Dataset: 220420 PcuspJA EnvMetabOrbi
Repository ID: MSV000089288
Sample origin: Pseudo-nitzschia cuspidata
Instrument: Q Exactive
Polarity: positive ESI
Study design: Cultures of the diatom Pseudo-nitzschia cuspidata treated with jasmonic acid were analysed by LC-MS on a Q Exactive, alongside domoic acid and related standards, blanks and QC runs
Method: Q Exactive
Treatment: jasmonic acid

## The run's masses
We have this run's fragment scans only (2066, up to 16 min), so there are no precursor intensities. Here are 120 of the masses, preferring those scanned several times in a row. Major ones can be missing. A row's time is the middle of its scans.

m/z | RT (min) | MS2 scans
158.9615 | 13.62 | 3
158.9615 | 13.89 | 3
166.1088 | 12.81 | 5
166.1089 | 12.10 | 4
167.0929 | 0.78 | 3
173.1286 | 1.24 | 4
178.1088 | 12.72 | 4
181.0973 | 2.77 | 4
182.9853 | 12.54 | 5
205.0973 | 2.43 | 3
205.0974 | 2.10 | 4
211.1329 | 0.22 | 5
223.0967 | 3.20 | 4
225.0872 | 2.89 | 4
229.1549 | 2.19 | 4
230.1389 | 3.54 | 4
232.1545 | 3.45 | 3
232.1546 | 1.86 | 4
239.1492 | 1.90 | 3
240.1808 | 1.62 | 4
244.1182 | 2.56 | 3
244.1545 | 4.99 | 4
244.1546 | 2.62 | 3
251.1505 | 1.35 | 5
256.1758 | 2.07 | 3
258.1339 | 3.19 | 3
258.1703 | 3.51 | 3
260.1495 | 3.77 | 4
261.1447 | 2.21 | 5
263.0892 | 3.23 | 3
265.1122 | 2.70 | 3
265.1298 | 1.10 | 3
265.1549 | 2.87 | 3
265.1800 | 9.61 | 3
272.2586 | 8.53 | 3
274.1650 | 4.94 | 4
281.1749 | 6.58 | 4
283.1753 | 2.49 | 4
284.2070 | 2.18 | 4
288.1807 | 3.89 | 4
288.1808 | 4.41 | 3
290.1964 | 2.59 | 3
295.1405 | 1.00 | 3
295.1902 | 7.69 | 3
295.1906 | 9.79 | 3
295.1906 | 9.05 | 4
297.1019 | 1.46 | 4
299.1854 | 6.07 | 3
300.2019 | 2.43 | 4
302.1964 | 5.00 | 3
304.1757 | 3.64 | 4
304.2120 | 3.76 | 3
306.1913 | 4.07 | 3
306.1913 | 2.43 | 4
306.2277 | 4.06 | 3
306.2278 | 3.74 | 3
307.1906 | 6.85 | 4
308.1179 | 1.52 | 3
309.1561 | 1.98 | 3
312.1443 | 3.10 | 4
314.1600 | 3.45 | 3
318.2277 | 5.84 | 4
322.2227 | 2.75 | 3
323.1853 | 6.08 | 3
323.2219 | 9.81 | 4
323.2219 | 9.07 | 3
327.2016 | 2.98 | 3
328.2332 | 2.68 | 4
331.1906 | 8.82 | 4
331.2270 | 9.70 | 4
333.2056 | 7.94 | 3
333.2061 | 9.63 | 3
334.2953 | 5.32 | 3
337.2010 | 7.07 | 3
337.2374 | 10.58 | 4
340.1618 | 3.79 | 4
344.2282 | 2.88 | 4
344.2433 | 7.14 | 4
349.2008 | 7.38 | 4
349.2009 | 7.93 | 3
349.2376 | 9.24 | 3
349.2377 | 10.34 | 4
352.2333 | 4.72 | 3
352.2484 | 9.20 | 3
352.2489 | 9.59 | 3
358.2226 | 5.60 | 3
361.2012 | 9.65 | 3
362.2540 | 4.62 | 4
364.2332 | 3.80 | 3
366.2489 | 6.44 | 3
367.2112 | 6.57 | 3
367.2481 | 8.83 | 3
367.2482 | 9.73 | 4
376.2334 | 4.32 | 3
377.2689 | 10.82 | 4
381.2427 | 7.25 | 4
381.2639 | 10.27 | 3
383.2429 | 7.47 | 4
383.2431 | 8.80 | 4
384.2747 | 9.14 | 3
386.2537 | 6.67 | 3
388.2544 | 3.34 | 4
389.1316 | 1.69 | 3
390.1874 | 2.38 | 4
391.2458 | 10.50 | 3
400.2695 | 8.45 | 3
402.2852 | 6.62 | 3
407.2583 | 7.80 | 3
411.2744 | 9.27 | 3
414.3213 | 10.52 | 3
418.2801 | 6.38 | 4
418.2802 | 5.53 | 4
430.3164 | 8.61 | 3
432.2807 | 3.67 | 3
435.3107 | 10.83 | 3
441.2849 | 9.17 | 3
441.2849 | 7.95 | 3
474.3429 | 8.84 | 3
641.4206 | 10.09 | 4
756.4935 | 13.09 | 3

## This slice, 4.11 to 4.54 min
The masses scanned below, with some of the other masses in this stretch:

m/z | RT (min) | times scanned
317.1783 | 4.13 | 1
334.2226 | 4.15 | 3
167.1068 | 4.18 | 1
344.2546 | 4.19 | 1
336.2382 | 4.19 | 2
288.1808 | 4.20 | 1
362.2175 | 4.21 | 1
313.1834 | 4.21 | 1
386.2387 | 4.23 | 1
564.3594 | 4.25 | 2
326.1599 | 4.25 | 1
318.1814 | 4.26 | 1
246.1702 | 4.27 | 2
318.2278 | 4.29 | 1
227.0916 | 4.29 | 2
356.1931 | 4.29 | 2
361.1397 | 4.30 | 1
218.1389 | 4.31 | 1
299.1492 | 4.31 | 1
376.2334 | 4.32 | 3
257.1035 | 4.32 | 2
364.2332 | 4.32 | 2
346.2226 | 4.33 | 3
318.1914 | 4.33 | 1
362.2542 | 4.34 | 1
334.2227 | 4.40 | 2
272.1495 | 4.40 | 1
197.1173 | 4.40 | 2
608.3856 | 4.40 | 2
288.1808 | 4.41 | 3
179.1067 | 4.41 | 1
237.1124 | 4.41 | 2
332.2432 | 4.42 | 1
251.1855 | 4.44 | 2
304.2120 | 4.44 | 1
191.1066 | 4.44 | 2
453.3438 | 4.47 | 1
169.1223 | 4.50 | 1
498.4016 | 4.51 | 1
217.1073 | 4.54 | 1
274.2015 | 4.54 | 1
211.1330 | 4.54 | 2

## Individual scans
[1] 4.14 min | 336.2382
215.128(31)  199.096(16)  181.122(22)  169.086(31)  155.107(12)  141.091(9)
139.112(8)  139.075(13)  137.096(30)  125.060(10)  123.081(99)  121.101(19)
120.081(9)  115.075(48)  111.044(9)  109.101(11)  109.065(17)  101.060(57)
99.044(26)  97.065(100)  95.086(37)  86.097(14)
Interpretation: C16H34NO6+; most likely C16H30O6 as [M+NH4]+. No structure assigned. (p = 0.77).
Peak formulas, by exact mass:
  95.086 C7H11+
  97.065 C6H9O+
  99.044 C5H7O2+
  101.060 C5H9O2+
  109.065 C7H9O+
  109.101 C8H13+
  111.044 C6H7O2+
  115.075 C6H11O2+
  125.060 C7H9O2+
  139.075 C8H11O2+
  139.112 C9H15O+
  141.091 C8H13O2+
  155.107 C9H15O2+
  169.086 C9H13O3+
  181.122 C11H17O2+

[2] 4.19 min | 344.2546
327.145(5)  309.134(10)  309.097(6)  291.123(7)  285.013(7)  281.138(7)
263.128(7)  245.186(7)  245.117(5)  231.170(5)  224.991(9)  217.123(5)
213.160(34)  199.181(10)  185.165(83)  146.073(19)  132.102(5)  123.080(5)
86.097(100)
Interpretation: Tentatively Val-Leu-Ile, CCC(C)C(NC(=O)C(CC(C)C)NC(=O)C(N)C(C)C)C(=O)O or a related isomer (C17H33N3O4, [M+H]+). (p = 0.50). Likely class: Polypeptides.
Peak formulas, by exact mass:
  86.097 C5H12N+
  132.102 C6H14NO2+
  146.073 C10H10O+•
  185.165 C10H21N2O+
  199.181 C11H23N2O+
  213.160 C11H21N2O2+
  231.170 C11H23N2O3+
  245.186 C12H25N2O3+

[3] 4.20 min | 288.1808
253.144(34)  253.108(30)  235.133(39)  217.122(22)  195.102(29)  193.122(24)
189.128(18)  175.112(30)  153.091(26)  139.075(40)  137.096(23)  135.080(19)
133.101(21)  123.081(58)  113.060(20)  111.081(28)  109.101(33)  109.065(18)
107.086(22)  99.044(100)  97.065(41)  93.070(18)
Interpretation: C14H26NO5+; most likely C14H22O5 as [M+NH4]+. No structure assigned. (p = 0.98).
Peak formulas, by exact mass:
  93.070 C7H9+
  97.065 C6H9O+
  99.044 C5H7O2+
  107.086 C8H11+
  109.065 C7H9O+
  109.101 C8H13+
  111.081 C7H11O+
  113.060 C6H9O2+
  135.080 C9H11O+
  139.075 C8H11O2+
  153.091 C9H13O2+
  175.112 C12H15O+
  189.128 C13H17O+
  193.122 C12H17O2+
  195.102 C11H15O3+
  217.122 C14H17O2+
  235.133 C14H19O3+
  253.144 C14H21O4+

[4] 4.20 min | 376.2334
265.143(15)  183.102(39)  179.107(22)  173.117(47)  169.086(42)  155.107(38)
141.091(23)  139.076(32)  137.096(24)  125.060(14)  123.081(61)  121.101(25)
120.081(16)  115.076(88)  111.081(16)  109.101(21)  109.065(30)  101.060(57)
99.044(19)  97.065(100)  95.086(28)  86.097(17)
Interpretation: Ion formula probably C18H34NO7+. (p = 0.76).
Peak formulas, by exact mass:
  86.097 C5H12N+
  95.086 C7H11+
  97.065 C6H9O+
  99.044 C5H7O2+
  101.060 C5H9O2+
  109.065 C7H9O+
  109.101 C8H13+
  111.081 C7H11O+
  115.076 C6H11O2+
  120.081 C8H10N+
  125.060 C7H9O2+
  139.076 C8H11O2+
  141.091 C8H13O2+
  155.107 C9H15O2+
  169.086 C9H13O3+
  173.117 C9H17O3+
  179.107 C11H15O2+
  183.102 C10H15O3+
  265.143 C15H21O4+

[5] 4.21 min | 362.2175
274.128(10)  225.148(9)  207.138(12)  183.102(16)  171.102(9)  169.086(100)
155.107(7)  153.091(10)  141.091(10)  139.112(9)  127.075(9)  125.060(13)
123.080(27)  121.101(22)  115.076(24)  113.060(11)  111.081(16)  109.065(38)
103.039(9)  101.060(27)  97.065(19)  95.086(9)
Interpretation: C17H32NO7+; most likely C17H28O7 as [M+NH4]+. No structure assigned. (p = 0.77).
Peak formulas, by exact mass:
  95.086 C7H11+
  97.065 C6H9O+
  101.060 C5H9O2+
  103.039 C4H7O3+
  109.065 C7H9O+
  111.081 C7H11O+
  113.060 C6H9O2+
  115.076 C6H11O2+
  125.060 C7H9O2+
  127.075 C7H11O2+
  139.112 C9H15O+
  141.091 C8H13O2+
  153.091 C9H13O2+
  155.107 C9H15O2+
  169.086 C9H13O3+
  171.102 C9H15O3+
  183.102 C10H15O3+
  225.148 C13H21O3+

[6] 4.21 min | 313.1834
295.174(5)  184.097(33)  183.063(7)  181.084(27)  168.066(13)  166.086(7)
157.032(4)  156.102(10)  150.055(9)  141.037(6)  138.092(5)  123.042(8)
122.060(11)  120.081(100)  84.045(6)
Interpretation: By mass alone: 156.102 C8H14NO2+, 84.045 C4H6NO+.

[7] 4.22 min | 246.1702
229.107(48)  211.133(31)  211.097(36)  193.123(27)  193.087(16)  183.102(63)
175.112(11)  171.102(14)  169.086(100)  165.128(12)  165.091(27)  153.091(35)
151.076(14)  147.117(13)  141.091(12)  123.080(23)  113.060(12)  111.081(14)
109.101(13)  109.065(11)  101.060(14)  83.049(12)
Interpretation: C12H24NO4+; most likely C12H20O4 as [M+NH4]+. No structure assigned. (p = 0.96).
Peak formulas, by exact mass:
  83.049 C5H7O+
  101.060 C5H9O2+
  109.065 C7H9O+
  109.101 C8H13+
  111.081 C7H11O+
  113.060 C6H9O2+
  141.091 C8H13O2+
  147.117 C11H15+
  151.076 C9H11O2+
  153.091 C9H13O2+
  165.091 C10H13O2+
  165.128 C11H17O+
  169.086 C9H13O3+
  171.102 C9H15O3+
  175.112 C12H15O+
  183.102 C10H15O3+
  193.123 C12H17O2+
  211.133 C12H19O3+

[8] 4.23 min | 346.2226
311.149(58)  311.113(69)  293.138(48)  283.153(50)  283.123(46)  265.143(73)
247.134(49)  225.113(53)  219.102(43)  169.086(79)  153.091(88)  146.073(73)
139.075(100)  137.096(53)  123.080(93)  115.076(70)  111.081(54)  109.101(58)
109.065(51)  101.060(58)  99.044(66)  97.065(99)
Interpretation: C17H32NO6+; most likely C17H28O6 as [M+NH4]+. No structure assigned. (p = 0.84).
Peak formulas, by exact mass:
  97.065 C6H9O+
  99.044 C5H7O2+
  101.060 C5H9O2+
  109.065 C7H9O+
  109.101 C8H13+
  111.081 C7H11O+
  115.076 C6H11O2+
  139.075 C8H11O2+
  146.073 C10H10O+•
  153.091 C9H13O2+
  169.086 C9H13O3+
  247.134 C15H19O3+
  265.143 C15H21O4+

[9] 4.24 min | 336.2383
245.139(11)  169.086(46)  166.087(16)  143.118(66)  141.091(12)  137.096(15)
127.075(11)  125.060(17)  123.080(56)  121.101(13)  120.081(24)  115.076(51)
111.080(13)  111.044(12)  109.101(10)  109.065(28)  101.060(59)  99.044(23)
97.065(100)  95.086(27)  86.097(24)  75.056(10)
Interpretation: Ion formula probably C16H34NO6+. (p = 0.78).
Peak formulas, by exact mass:
  95.086 C7H11+
  97.065 C6H9O+
  99.044 C5H7O2+
  101.060 C5H9O2+
  109.065 C7H9O+
  109.101 C8H13+
  111.044 C6H7O2+
  111.080 C7H11O+
  115.076 C6H11O2+
  125.060 C7H9O2+
  127.075 C7H11O2+
  141.091 C8H13O2+
  166.087 C9H12NO2+
  169.086 C9H13O3+

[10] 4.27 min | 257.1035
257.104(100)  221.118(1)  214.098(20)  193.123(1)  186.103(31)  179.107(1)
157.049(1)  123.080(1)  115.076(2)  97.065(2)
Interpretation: Tentatively Lumiflavin, Cc1cc2nc3c(O)nc(=O)nc-3n(C)c2cc1C or a related isomer (C13H12N4O2, [M+H]+). (p = 0.52).
Structure candidates for C13H12N4O2 [M+H]+, most likely first:
  Lumiflavin, Cc1cc2nc3c(O)nc(=O)nc-3n(C)c2cc1C 0.42
  other 0.58
Peak formulas, by exact mass:
  97.065 C6H9O+
  186.103 C11H12N3+
  214.098 C12H12N3O+
  257.104 C13H13N4O2+ precursor

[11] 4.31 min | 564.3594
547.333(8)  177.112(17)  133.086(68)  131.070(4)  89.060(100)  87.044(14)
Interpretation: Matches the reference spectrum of dodecaethylene glycol. Formula C24H50O13, ion [M+NH4]+, structure OCCOCCOCCOCCOCCOCCOCCOCCOCCOCCOCCOCCO. Class: Organic oxygen compounds > Organooxygen compounds.
Peak formulas, by exact mass:
  87.044 C4H7O2+
  89.060 C4H9O2+ from *CCOCCO
  131.070 C6H11O3+
  177.112 C8H17O4+ from *CCOCCOCCOCCO
  547.333 C24H51O13+

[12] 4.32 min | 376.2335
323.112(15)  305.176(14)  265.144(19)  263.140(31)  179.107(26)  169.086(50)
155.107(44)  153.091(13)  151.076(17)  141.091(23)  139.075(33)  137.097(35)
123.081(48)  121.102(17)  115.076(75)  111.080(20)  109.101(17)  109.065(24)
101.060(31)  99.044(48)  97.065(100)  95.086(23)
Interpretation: Ion formula probably C18H34NO7+. (p = 0.61).
Peak formulas, by exact mass:
  95.086 C7H11+
  97.065 C6H9O+
  99.044 C5H7O2+
  101.060 C5H9O2+
  109.065 C7H9O+
  109.101 C8H13+
  111.080 C7H11O+
  115.076 C6H11O2+
  139.075 C8H11O2+
  141.091 C8H13O2+
  151.076 C9H11O2+
  153.091 C9H13O2+
  155.107 C9H15O2+
  169.086 C9H13O3+
  179.107 C11H15O2+
  265.144 C15H21O4+
  305.176 C18H25O4+

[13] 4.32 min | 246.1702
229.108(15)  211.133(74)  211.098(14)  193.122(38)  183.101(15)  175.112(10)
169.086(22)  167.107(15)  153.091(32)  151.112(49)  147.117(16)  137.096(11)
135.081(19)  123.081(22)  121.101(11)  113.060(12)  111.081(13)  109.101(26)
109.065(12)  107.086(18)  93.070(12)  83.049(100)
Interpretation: The ion is C12H24NO4+. (p = 1.00).
Peak formulas, by exact mass:
  83.049 C5H7O+
  93.070 C7H9+
  107.086 C8H11+
  109.065 C7H9O+
  109.101 C8H13+
  111.081 C7H11O+
  113.060 C6H9O2+
  135.081 C9H11O+
  147.117 C11H15+
  151.112 C10H15O+
  153.091 C9H13O2+
  167.107 C10H15O2+
  169.086 C9H13O3+
  175.112 C12H15O+
  183.101 C10H15O3+
  193.122 C12H17O2+
  211.133 C12H19O3+

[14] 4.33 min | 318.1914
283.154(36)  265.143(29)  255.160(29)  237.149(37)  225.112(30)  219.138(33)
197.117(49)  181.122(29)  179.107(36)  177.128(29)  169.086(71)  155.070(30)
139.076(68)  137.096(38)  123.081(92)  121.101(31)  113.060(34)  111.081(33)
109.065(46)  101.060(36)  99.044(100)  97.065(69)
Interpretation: Ion formula probably C15H28NO6+. (p = 0.59).
Peak formulas, by exact mass:
  97.065 C6H9O+
  99.044 C5H7O2+
  101.060 C5H9O2+
  109.065 C7H9O+
  111.081 C7H11O+
  113.060 C6H9O2+
  139.076 C8H11O2+
  155.070 C8H11O3+
  169.086 C9H13O3+
  177.128 C12H17O+
  181.122 C11H17O2+
  197.117 C11H17O3+
  219.138 C14H19O2+
  225.112 C12H17O4+
  237.149 C14H21O3+
  255.160 C14H23O4+
  265.143 C15H21O4+
  283.154 C15H23O5+

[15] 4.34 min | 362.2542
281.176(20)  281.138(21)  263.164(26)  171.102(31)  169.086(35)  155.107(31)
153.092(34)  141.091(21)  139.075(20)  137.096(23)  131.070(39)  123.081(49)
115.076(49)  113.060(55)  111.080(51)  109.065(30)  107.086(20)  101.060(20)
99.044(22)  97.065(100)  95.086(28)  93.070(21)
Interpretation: C18H36NO6+; most likely C18H32O6 as [M+NH4]+. No structure assigned. (p = 0.97).
Peak formulas, by exact mass:
  93.070 C7H9+
  95.086 C7H11+
  97.065 C6H9O+
  99.044 C5H7O2+
  101.060 C5H9O2+
  107.086 C8H11+
  109.065 C7H9O+
  111.080 C7H11O+
  113.060 C6H9O2+
  115.076 C6H11O2+
  131.070 C6H11O3+
  139.075 C8H11O2+
  141.091 C8H13O2+
  153.092 C9H13O2+
  155.107 C9H15O2+
  169.086 C9H13O3+
  171.102 C9H15O3+
  263.164 C16H23O3+
  281.176 C16H25O4+

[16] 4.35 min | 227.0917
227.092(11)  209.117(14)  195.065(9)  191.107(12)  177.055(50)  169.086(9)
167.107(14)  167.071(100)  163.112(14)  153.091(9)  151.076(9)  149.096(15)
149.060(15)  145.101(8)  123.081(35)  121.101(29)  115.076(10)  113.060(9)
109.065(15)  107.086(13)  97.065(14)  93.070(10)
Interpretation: C11H15O5+; most likely C11H14O5 as [M+H]+. No structure assigned. (p = 0.83).
Structure candidates for C11H14O5 [M+H]+, most likely first:
  COC(=O)C1=COC(O)C2C1CC1OC12C 0.08
  Sarracenin, COC(=O)C1=COC2OC3CC1C2C(C)O3 0.05
  other 0.87
Peak formulas, by exact mass:
  93.070 C7H9+
  97.065 C6H9O+
  107.086 C8H11+
  109.065 C7H9O+
  113.060 C6H9O2+
  115.076 C6H11O2+
  149.060 C9H9O2+
  149.096 C10H13O+
  151.076 C9H11O2+
  153.091 C9H13O2+
  167.071 C9H11O3+
  169.086 C9H13O3+
  177.055 C10H9O3+
  195.065 C10H11O4+
  227.092 C11H15O5+ precursor

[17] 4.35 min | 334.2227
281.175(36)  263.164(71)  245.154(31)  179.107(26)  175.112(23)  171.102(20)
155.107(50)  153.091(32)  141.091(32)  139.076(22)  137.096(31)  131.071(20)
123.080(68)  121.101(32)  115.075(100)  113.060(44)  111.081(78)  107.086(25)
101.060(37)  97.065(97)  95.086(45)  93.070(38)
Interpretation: The ion is C16H32NO6+. (p = 0.99).
Peak formulas, by exact mass:
  93.070 C7H9+
  95.086 C7H11+
  97.065 C6H9O+
  101.060 C5H9O2+
  107.086 C8H11+
  111.081 C7H11O+
  113.060 C6H9O2+
  115.075 C6H11O2+
  131.071 C6H11O3+
  139.076 C8H11O2+
  141.091 C8H13O2+
  153.091 C9H13O2+
  155.107 C9H15O2+
  171.102 C9H15O3+
  175.112 C12H15O+
  179.107 C11H15O2+
  245.154 C16H21O2+
  263.164 C16H23O3+
  281.175 C16H25O4+

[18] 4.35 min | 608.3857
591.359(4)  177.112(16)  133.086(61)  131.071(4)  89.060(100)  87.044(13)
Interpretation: [M+NH4]+ of C26H54O14. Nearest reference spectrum HO-PEG13-OH, OCCOCCOCCOCCOCCOCCOCCOCCOCCOCCOCCOCCOCCO; the fit is partial, so an isomer is as likely.
Peak formulas, by exact mass:
  87.044 C4H7O2+
  89.060 C4H9O2+
  177.112 C8H17O4+

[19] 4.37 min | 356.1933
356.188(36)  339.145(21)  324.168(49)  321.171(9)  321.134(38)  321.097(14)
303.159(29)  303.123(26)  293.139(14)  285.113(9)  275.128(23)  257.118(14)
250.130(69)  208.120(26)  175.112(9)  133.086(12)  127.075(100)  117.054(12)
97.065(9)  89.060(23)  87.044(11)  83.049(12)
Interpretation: Losses from the precursor: CH4O to 324.168. By mass alone: 127.075 C7H11O2+, 117.054 C5H9O3+, 97.065 C6H9O+, 89.060 C4H9O2+, 87.044 C4H7O2+, 83.049 C5H7O+.

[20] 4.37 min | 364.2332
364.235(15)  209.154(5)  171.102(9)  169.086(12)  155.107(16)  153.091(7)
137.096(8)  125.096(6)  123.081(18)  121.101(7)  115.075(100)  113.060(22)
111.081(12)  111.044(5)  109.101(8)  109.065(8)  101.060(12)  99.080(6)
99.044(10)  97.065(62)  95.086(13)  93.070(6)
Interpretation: C17H34NO7+; most likely C17H30O7 as [M+NH4]+. No structure assigned. (p = 0.98).
Peak formulas, by exact mass:
  93.070 C7H9+
  95.086 C7H11+
  97.065 C6H9O+
  99.044 C5H7O2+
  99.080 C6H11O+
  101.060 C5H9O2+
  109.065 C7H9O+
  109.101 C8H13+
  111.044 C6H7O2+
  111.081 C7H11O+
  113.060 C6H9O2+
  115.075 C6H11O2+
  125.096 C8H13O+
  153.091 C9H13O2+
  155.107 C9H15O2+
  169.086 C9H13O3+
  171.102 C9H15O3+
  364.235 C17H34NO7+ precursor

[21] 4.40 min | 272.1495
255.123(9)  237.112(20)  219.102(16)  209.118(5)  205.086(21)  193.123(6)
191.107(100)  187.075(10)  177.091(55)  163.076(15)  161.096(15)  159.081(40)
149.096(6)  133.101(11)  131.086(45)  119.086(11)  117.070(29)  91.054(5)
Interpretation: C13H22NO5+; most likely C13H18O5 as [M+NH4]+. No structure assigned. (p = 0.98).
Peak formulas, by exact mass:
  91.054 C7H7+
  117.070 C9H9+
  119.086 C9H11+
  131.086 C10H11+
  149.096 C10H13O+
  159.081 C11H11O+
  161.096 C11H13O+
  163.076 C10H11O2+
  177.091 C11H13O2+
  187.075 C12H11O2+
  191.107 C12H15O2+
  193.123 C12H17O2+
  205.086 C12H13O3+
  209.118 C12H17O3+
  219.102 C13H15O3+
  237.112 C13H17O4+
  255.123 C13H19O5+

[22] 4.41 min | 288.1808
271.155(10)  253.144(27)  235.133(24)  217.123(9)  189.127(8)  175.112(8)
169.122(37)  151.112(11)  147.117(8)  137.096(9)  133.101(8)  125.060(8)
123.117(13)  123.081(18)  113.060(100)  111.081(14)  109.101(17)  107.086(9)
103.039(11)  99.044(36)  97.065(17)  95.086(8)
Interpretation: The ion is C14H26NO5+. (p = 1.00).
Peak formulas, by exact mass:
  95.086 C7H11+
  97.065 C6H9O+
  99.044 C5H7O2+
  103.039 C4H7O3+
  107.086 C8H11+
  109.101 C8H13+
  111.081 C7H11O+
  113.060 C6H9O2+
  123.117 C9H15+
  125.060 C7H9O2+
  147.117 C11H15+
  151.112 C10H15O+
  169.122 C10H17O2+
  175.112 C12H15O+
  189.127 C13H17O+
  217.123 C14H17O2+
  235.133 C14H19O3+
  253.144 C14H21O4+
  271.155 C14H23O5+

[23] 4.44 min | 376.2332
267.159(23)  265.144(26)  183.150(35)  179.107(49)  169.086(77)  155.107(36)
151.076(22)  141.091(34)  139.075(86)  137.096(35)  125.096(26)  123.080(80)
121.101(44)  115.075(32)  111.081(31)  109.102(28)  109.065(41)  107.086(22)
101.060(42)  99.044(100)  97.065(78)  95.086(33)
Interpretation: C18H34NO7+; most likely C18H30O7 as [M+NH4]+. No structure assigned. (p = 0.94).
Peak formulas, by exact mass:
  95.086 C7H11+
  97.065 C6H9O+
  99.044 C5H7O2+
  101.060 C5H9O2+
  107.086 C8H11+
  109.065 C7H9O+
  109.102 C8H13+
  111.081 C7H11O+
  115.075 C6H11O2+
  125.096 C8H13O+
  139.075 C8H11O2+
  141.091 C8H13O2+
  151.076 C9H11O2+
  155.107 C9H15O2+
  169.086 C9H13O3+
  179.107 C11H15O2+
  265.144 C15H21O4+
  267.159 C15H23O4+

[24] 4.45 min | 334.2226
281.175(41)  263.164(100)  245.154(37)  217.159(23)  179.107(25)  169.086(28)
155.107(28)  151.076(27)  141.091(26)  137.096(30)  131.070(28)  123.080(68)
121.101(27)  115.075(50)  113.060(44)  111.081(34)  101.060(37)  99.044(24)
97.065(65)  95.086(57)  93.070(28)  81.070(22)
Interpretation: The ion is C16H32NO6+. (p = 0.99).
Peak formulas, by exact mass:
  81.070 C6H9+
  93.070 C7H9+
  95.086 C7H11+
  97.065 C6H9O+
  99.044 C5H7O2+
  101.060 C5H9O2+
  111.081 C7H11O+
  113.060 C6H9O2+
  115.075 C6H11O2+
  131.070 C6H11O3+
  141.091 C8H13O2+
  151.076 C9H11O2+
  155.107 C9H15O2+
  169.086 C9H13O3+
  179.107 C11H15O2+
  217.159 C15H21O+
  245.154 C16H21O2+
  263.164 C16H23O3+
  281.175 C16H25O4+

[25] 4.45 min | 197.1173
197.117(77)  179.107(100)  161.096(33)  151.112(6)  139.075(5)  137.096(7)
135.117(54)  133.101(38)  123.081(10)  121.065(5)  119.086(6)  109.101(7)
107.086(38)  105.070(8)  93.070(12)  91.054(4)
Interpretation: [M+H]+, C11H16O3, C1(C)(C)CC(O)CC2(C)OC(=O)C=C12, Loliolide [level 2]. Class: Organoheterocyclic compounds > Benzofurans.
Peak formulas, by exact mass:
  91.054 C7H7+
  93.070 C7H9+
  105.070 C8H9+
  107.086 C8H11+
  109.101 C8H13+
  119.086 C9H11+
  121.065 C8H9O+
  135.117 C10H15+
  151.112 C10H15O+
  161.096 C11H13O+
  179.107 C11H15O2+
  197.117 C11H17O3+ precursor

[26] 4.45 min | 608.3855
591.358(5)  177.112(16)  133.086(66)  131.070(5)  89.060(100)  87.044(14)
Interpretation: [M+NH4]+ of C26H54O14. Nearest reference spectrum HO-PEG13-OH, OCCOCCOCCOCCOCCOCCOCCOCCOCCOCCOCCOCCOCCO; the fit is partial, so an isomer is as likely.
Peak formulas, by exact mass:
  87.044 C4H7O2+
  89.060 C4H9O2+
  177.112 C8H17O4+

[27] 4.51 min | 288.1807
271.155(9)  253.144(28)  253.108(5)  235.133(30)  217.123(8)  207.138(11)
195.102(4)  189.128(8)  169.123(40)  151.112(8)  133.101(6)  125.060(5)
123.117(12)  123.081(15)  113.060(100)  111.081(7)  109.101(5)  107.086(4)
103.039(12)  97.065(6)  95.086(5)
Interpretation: The ion is C14H26NO5+. (p = 1.00).
Peak formulas, by exact mass:
  95.086 C7H11+
  97.065 C6H9O+
  103.039 C4H7O3+
  107.086 C8H11+
  109.101 C8H13+
  111.081 C7H11O+
  113.060 C6H9O2+
  123.117 C9H15+
  125.060 C7H9O2+
  151.112 C10H15O+
  169.123 C10H17O2+
  189.128 C13H17O+
  195.102 C11H15O3+
  207.138 C13H19O2+
  217.123 C14H17O2+
  235.133 C14H19O3+
  253.144 C14H21O4+
  271.155 C14H23O5+

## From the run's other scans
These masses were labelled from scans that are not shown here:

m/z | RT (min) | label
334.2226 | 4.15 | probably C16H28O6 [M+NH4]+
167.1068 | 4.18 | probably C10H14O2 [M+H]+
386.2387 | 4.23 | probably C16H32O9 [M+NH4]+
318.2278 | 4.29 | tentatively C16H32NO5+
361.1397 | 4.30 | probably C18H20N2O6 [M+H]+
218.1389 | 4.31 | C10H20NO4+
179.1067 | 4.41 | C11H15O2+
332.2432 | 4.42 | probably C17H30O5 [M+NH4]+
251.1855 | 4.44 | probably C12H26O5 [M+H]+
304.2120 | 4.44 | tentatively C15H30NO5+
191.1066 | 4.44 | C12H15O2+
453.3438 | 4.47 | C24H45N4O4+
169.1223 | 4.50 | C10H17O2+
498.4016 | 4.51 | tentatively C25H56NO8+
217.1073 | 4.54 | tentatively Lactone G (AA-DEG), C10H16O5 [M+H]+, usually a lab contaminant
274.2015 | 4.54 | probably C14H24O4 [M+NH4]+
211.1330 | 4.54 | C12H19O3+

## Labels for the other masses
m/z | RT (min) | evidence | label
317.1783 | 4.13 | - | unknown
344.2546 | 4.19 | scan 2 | tentatively Val-Leu-Ile or an isomer, C17H33N3O4 [M+H]+
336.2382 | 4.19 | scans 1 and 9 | probably C16H30O6 [M+NH4]+
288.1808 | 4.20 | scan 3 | probably C14H22O5 [M+NH4]+
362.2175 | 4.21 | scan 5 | probably C17H28O7 [M+NH4]+
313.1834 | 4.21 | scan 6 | unknown
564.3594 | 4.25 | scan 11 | putatively dodecaethylene glycol, C24H50O13 [M+NH4]+, usually a lab contaminant
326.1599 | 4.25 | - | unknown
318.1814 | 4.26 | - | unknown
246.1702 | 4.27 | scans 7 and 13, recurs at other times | probably C12H20O4 [M+NH4]+ (perhaps background, or a peak's tail)
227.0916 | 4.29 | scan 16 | probably C11H14O5 [M+H]+
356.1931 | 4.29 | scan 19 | unknown
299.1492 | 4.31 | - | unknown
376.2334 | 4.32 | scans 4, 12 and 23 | probably C18H30O7 [M+NH4]+
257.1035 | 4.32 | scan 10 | tentatively Lumiflavin or an isomer, C13H12N4O2 [M+H]+
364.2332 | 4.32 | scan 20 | probably C17H30O7 [M+NH4]+
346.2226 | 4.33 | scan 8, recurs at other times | probably C17H28O6 [M+NH4]+ (perhaps background, or a peak's tail)
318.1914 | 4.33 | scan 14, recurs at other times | tentatively C15H28NO6+ (perhaps background, or a peak's tail)
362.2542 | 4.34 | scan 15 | probably C18H32O6 [M+NH4]+
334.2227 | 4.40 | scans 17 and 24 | C16H32NO6+
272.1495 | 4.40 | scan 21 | probably C13H18O5 [M+NH4]+
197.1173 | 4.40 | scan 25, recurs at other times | putatively Loliolide, C11H16O3 [M+H]+ (perhaps background, or a peak's tail)
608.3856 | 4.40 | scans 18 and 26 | tentatively HO-PEG13-OH or an isomer, C26H54O14 [M+NH4]+, usually a lab contaminant
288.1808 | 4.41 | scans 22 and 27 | C14H26NO5+
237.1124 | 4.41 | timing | probably [M+H-H2O]+ of the molecule that gives 272.1495 (C13H18O5)

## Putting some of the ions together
- At 4.40 min, 2 masses probably come from one molecule, C13H18O5: 272.1495 [M+NH4]+ and 237.1124 [M+H-H2O]+.